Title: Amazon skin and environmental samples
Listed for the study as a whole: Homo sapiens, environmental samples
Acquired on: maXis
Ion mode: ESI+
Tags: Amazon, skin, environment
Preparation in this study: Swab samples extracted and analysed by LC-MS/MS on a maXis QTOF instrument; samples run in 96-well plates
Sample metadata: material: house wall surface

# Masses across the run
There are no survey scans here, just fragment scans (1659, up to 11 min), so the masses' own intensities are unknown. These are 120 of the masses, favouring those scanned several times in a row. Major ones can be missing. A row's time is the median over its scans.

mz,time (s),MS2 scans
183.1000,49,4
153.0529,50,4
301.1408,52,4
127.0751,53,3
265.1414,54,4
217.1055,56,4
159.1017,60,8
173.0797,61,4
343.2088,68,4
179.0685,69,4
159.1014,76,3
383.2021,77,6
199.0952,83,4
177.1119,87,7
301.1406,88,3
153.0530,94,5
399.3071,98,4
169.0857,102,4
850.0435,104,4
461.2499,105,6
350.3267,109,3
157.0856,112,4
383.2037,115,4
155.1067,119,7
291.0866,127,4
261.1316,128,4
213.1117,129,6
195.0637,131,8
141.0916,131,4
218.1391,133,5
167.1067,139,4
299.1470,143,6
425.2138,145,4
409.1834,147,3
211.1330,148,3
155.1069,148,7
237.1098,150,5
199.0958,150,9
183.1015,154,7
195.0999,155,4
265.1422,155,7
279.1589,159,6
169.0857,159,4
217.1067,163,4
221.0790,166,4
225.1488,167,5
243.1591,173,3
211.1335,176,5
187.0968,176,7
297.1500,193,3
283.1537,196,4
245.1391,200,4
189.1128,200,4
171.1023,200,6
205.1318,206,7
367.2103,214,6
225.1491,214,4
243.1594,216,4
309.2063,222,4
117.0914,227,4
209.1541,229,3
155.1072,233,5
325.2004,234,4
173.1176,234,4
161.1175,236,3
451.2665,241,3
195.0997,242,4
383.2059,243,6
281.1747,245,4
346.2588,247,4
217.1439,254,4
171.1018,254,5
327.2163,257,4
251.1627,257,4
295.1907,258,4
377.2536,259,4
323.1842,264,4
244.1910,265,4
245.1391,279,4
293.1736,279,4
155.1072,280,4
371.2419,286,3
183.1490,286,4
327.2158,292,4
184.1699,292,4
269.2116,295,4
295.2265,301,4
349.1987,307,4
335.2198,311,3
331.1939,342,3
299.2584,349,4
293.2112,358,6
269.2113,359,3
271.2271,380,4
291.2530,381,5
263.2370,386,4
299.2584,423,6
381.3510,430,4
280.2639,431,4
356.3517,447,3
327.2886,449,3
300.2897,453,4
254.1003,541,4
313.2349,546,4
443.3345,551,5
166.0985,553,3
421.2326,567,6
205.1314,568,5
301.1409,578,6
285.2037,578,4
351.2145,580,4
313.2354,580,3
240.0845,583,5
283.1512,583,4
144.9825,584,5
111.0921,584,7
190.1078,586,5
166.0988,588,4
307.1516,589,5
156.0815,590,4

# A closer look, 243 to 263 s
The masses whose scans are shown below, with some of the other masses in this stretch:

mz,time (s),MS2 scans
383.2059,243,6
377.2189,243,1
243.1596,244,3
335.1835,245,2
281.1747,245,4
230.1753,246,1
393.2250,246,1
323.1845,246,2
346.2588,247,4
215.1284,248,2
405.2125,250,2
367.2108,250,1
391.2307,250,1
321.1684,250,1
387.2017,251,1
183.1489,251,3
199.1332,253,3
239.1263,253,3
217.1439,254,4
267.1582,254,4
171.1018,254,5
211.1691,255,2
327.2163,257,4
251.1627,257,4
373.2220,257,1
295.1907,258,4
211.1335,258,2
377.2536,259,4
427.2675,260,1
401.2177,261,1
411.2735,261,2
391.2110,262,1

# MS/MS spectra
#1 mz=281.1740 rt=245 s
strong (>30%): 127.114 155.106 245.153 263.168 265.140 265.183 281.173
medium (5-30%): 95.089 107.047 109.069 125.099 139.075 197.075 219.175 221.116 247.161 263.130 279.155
Precursor loses 2 H2O to 245.153. Formula: undetermined. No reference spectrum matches.

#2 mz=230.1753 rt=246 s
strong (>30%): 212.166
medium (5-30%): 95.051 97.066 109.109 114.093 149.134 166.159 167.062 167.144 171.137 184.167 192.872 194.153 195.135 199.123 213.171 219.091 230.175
Ion formula C12H24NO3+; adduct and structure open. (p = 1.00).
Peaks:
  m/z 149.134 C11H17+
  m/z 166.159 C11H20N+ (loss of CH2O2 + H2O)
  m/z 167.144 C11H19O+ (loss of CH5NO2)
  m/z 171.137 C10H19O2+ (loss of C2H5NO)
  m/z 194.153 C12H20NO+ (loss of 2 H2O)
  m/z 212.166 C12H22NO2+ (loss of H2O)
  m/z 230.175 C12H24NO3+ (precursor)

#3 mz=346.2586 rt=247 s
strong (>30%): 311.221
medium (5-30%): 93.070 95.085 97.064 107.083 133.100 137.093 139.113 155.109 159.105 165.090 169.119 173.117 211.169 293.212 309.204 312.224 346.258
Ion formula probably C18H36NO5+. (p = 0.54).
Peaks:
  m/z 93.070 C7H9+
  m/z 95.085 C7H11+
  m/z 97.064 C6H9O+
  m/z 165.090 C10H13O2+
  m/z 173.117 C9H17O3+
  m/z 211.169 C13H23O2+
  m/z 293.212 C18H29O3+ (loss of 2 H2O + NH3)
  m/z 311.221 C18H31O4+ (loss of H2O + NH3)
  m/z 346.258 C18H36NO5+ (precursor)

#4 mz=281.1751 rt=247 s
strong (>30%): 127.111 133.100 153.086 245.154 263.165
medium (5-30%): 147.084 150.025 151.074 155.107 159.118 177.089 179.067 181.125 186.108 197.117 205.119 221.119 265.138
Precursor loses H2O to 263.165, 2 H2O to 245.154. Low-mass fragments fit 159.118 C12H15+, 155.107 C9H15O2+. Formula: undetermined. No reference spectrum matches.

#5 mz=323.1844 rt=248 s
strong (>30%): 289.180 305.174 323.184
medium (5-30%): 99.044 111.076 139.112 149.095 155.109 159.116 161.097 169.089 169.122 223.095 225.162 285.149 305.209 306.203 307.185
Ion formula probably C18H27O5+. A better scan would help confirm this.

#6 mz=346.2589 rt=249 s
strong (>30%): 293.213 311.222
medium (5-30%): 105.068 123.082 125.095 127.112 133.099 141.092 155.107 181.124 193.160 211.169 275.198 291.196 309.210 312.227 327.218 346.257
Ion formula probably C18H36NO5+. A better scan would help confirm this. (p = 0.77).
Peaks:
  m/z 125.095 C8H13O+
  m/z 127.112 C8H15O+
  m/z 141.092 C8H13O2+
  m/z 155.107 C9H15O2+
  m/z 211.169 C13H23O2+
  m/z 293.213 C18H29O3+ (loss of 2 H2O + NH3)
  m/z 311.222 C18H31O4+ (loss of H2O + NH3)
  m/z 346.257 C18H36NO5+ (precursor)

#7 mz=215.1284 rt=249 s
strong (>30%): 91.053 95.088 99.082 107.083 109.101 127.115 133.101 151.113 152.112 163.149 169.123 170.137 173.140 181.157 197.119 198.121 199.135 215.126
Ion formula C11H19O4+; adduct and structure open. A better scan would help confirm this. Much of the strong signal is not assigned to this ion.

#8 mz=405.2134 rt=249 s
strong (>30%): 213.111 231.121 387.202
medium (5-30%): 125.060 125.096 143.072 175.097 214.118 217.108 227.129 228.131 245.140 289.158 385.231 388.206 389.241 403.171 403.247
Ion formula probably C19H33O9+.
Peaks:
  m/z 125.060 C7H9O2+
  m/z 125.096 C8H13O+
  m/z 175.097 C8H15O4+
  m/z 213.111 C11H17O4+
  m/z 217.108 C10H17O5+
  m/z 227.129 C12H19O4+
  m/z 231.121 C11H19O5+
  m/z 387.202 C19H31O8+ (loss of H2O)

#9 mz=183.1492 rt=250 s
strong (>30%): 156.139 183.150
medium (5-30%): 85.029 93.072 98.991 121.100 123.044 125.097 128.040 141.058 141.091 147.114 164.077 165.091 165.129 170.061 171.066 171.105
Ion formula probably C10H19N2O+. (p = 0.59).
Peaks:
  m/z 121.100 C9H13+ (loss of CH6N2O)
  m/z 125.097 C8H13O+ (loss of C2H6N2)
  m/z 156.139 C9H18NO+ (loss of HCN)
  m/z 183.150 C10H19N2O+ (precursor)

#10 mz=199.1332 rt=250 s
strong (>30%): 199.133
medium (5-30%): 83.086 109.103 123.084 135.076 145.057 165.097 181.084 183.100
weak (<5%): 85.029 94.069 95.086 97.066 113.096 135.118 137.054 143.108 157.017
Ion formula C11H19O3+; adduct and structure open.

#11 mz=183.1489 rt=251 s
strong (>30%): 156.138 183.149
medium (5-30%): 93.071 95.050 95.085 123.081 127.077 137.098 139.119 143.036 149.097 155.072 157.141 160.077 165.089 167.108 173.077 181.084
C10H19N2O+; most likely C10H18N2O as [M+H]+. No structure assigned. A better scan would help confirm this. (p = 0.88).
Peaks:
  m/z 93.071 C7H9+ (loss of C3H10N2O)
  m/z 95.085 C7H11+ (loss of C3H8N2O)
  m/z 123.081 C8H11O+ (loss of C2H8N2)
  m/z 156.138 C9H18NO+ (loss of HCN)
  m/z 183.149 C10H19N2O+ (precursor)

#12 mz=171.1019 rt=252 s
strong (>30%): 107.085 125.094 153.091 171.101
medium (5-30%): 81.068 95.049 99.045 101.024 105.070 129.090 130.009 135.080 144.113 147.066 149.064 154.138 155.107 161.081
Ion formula C9H15O3+; adduct and structure open.

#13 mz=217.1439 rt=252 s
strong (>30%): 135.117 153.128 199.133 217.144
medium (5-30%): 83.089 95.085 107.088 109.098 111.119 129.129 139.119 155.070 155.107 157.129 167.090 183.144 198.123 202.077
Ion formula C11H21O4+; adduct and structure open.

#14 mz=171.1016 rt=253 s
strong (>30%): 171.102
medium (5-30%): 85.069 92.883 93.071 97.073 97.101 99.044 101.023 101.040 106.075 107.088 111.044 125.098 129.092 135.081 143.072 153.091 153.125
Ion formula C9H15O3+; adduct and structure open.

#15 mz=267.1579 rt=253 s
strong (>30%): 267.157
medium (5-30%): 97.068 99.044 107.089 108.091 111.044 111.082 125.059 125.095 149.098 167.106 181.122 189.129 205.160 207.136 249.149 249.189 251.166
Ion formula probably C15H23O4+. A better scan would help confirm this.

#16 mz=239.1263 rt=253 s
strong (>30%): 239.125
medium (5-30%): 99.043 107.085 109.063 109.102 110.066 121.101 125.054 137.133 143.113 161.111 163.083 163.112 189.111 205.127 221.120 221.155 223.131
Ion formula C11H20NaO4+; adduct and structure open. This ion alone may not settle the call.

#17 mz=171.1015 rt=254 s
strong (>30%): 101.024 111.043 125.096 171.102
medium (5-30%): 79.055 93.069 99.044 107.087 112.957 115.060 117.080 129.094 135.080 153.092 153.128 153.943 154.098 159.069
Ion formula C9H15O3+; adduct and structure open. A better scan would help confirm this.

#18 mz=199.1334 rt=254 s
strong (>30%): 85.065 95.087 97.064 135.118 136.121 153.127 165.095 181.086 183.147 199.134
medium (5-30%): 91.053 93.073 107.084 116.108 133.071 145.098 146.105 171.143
Ion formula C11H19O3+; adduct and structure open. A better scan would help confirm this.

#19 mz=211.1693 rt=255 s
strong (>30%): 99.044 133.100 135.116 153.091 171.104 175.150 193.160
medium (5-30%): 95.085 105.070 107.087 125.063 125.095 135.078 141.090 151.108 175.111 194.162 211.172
Ion formula C13H23O2+; adduct and structure open.

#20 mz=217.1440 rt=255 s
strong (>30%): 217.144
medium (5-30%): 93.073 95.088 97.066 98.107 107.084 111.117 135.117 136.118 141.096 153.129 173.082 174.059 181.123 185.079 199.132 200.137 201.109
Ion formula C11H21O4+; adduct and structure open.

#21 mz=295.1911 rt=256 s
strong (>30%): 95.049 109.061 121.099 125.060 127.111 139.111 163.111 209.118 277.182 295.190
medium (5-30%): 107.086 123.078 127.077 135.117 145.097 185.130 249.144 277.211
Ion formula C17H27O4+; adduct and structure open.

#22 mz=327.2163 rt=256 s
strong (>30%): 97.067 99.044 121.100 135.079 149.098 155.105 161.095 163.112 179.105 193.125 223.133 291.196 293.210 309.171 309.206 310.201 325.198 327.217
Ion formula C18H31O5+; adduct and structure open. A better scan would help confirm this.

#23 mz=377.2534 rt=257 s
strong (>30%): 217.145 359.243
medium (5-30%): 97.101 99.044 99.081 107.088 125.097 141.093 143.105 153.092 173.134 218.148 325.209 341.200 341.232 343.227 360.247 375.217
Ion formula probably C19H37O7+.
Peaks:
  m/z 97.101 C7H13+
  m/z 99.044 C5H7O2+
  m/z 99.081 C6H11O+
  m/z 125.097 C8H13O+
  m/z 217.145 C11H21O4+
  m/z 341.232 C19H33O5+ (loss of 2 H2O)
  m/z 359.243 C19H35O6+ (loss of H2O)

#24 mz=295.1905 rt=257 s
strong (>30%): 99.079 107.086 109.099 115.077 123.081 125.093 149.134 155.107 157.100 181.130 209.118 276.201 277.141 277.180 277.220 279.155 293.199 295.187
Precursor loses H2O to 277.180. Low-mass fragments fit 155.107 C9H15O2+, 107.086 C8H11+. Formula: undetermined. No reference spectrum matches.

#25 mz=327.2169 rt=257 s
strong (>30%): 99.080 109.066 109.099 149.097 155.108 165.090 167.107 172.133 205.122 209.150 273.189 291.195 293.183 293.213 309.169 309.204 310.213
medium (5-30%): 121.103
Ion formula C18H31O5+; adduct and structure open.

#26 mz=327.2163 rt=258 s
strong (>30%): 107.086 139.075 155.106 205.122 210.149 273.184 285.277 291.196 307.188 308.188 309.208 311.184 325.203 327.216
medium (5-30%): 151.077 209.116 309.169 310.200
Ion formula C18H31O5+; adduct and structure open.

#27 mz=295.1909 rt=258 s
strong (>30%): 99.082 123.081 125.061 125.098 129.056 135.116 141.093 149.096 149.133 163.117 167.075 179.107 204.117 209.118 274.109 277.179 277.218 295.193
Ion formula C17H27O4+; adduct and structure open.

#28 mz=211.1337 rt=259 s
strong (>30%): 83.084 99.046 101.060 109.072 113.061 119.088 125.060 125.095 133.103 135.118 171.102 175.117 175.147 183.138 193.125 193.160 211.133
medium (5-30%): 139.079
Ion formula C12H19O3+; adduct and structure open. A better scan would help confirm this. Much of the strong signal is not assigned to this ion.

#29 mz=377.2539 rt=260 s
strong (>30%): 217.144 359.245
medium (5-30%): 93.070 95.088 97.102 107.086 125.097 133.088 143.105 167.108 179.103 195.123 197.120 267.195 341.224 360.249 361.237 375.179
Ion formula probably C19H37O7+.
Peaks:
  m/z 93.070 C7H9+
  m/z 97.102 C7H13+
  m/z 107.086 C8H11+
  m/z 125.097 C8H13O+
  m/z 167.108 C10H15O2+
  m/z 195.123 C8H19O5+
  m/z 217.144 C11H21O4+
  m/z 267.195 C16H27O3+
  m/z 359.245 C19H35O6+ (loss of H2O)

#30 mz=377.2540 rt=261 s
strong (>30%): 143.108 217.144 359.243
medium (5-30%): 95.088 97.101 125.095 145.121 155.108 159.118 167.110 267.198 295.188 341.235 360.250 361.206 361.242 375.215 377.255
Ion formula C19H37O7+; adduct and structure open. A better scan would help confirm this.

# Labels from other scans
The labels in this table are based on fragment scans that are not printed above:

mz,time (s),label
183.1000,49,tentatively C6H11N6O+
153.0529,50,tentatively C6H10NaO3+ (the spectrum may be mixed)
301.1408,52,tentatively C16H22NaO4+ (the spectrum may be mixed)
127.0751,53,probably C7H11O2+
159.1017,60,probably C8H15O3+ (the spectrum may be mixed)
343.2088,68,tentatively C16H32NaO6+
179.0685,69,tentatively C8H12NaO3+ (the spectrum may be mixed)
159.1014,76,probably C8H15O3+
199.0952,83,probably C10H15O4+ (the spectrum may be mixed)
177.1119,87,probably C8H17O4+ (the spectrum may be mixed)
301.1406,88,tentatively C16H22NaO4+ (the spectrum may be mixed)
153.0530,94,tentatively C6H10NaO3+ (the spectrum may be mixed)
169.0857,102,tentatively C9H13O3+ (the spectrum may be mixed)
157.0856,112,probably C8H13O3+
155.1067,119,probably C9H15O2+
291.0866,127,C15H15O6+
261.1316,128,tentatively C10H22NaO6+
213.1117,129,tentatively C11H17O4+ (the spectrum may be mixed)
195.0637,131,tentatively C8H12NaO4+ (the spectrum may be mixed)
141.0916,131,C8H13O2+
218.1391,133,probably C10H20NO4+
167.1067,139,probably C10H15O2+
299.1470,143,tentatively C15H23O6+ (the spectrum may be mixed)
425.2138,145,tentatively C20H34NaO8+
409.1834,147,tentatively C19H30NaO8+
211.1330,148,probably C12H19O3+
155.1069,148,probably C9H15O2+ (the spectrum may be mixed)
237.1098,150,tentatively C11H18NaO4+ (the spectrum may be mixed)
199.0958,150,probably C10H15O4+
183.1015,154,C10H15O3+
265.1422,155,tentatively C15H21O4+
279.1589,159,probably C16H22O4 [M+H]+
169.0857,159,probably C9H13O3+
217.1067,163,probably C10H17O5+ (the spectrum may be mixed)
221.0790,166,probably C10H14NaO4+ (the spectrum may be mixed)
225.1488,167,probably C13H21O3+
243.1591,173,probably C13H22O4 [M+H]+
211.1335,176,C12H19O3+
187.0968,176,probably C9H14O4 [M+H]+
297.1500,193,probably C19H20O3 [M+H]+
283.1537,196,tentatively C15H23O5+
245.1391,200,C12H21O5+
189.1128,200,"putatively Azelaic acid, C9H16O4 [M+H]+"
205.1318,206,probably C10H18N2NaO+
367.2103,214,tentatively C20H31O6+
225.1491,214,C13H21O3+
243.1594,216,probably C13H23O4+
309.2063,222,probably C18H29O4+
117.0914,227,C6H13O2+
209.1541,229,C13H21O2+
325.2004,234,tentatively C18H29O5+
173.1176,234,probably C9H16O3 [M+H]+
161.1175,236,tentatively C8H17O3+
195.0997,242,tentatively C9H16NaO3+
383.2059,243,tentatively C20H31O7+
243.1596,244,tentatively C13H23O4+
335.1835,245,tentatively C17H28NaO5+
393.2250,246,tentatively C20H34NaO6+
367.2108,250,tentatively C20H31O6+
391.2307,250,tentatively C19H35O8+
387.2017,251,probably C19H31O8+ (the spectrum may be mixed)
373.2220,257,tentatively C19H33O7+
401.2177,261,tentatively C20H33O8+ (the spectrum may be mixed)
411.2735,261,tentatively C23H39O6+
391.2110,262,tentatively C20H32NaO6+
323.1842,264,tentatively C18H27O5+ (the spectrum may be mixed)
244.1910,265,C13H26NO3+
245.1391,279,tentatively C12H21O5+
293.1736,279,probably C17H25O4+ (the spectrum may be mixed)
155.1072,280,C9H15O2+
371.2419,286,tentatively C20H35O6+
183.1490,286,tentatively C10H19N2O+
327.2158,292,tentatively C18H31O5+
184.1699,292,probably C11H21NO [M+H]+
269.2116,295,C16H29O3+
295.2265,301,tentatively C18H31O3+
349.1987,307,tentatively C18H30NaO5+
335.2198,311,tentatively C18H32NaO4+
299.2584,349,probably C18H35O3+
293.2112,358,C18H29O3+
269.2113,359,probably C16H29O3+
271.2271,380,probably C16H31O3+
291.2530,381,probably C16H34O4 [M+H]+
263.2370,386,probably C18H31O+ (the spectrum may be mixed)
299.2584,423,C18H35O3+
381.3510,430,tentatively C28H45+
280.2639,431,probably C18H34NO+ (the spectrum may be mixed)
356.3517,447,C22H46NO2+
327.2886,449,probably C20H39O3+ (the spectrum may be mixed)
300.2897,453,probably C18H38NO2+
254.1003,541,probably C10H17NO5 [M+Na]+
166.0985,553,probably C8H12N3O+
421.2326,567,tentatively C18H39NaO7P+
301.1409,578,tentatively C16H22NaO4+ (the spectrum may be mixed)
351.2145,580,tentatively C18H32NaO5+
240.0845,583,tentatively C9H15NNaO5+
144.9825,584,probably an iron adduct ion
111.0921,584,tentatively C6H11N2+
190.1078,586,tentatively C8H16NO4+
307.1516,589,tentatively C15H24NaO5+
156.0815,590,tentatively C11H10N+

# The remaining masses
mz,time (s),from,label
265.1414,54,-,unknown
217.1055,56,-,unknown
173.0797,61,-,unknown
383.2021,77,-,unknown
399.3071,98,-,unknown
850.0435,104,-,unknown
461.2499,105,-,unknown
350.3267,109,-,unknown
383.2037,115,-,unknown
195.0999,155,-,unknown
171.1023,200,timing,probably [M+H-H2O]+ of the molecule that gives 189.1128 (putatively Azelaic acid)
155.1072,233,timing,probably [M+H-H2O]+ of the molecule that gives 173.1176 (C9H16O3)
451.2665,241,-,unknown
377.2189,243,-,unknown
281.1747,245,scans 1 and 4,unknown
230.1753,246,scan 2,C12H24NO3+
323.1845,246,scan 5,tentatively C18H27O5+
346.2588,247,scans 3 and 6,tentatively C18H36NO5+
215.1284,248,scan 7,probably C11H19O4+ (the spectrum may be mixed)
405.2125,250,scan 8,tentatively C19H33O9+
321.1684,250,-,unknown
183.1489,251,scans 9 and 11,probably C10H18N2O [M+H]+
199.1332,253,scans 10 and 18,probably C11H19O3+
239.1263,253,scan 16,probably C11H20NaO4+
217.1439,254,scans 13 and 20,probably C11H21O4+
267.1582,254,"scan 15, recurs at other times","tentatively C15H23O4+ (perhaps background, or a peak's tail)"
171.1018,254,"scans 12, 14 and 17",probably C9H15O3+
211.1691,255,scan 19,probably C13H23O2+
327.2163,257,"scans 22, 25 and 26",probably C18H31O5+
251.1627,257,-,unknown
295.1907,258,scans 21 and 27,probably C17H27O4+
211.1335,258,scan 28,probably C12H19O3+ (the spectrum may be mixed)
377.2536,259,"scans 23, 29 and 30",tentatively C19H37O7+
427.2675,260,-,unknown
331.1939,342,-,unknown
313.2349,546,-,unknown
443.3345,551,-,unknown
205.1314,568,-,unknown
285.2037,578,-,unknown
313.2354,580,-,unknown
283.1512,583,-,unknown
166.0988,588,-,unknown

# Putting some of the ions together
- At 200 s, 2 masses probably come from one molecule, putatively Azelaic acid (C9H16O4): 189.1128 [M+H]+ and 171.1023 [M+H-H2O]+.
- At 234 s, 2 masses probably come from one molecule, C9H16O3: 173.1176 [M+H]+ and 155.1072 [M+H-H2O]+.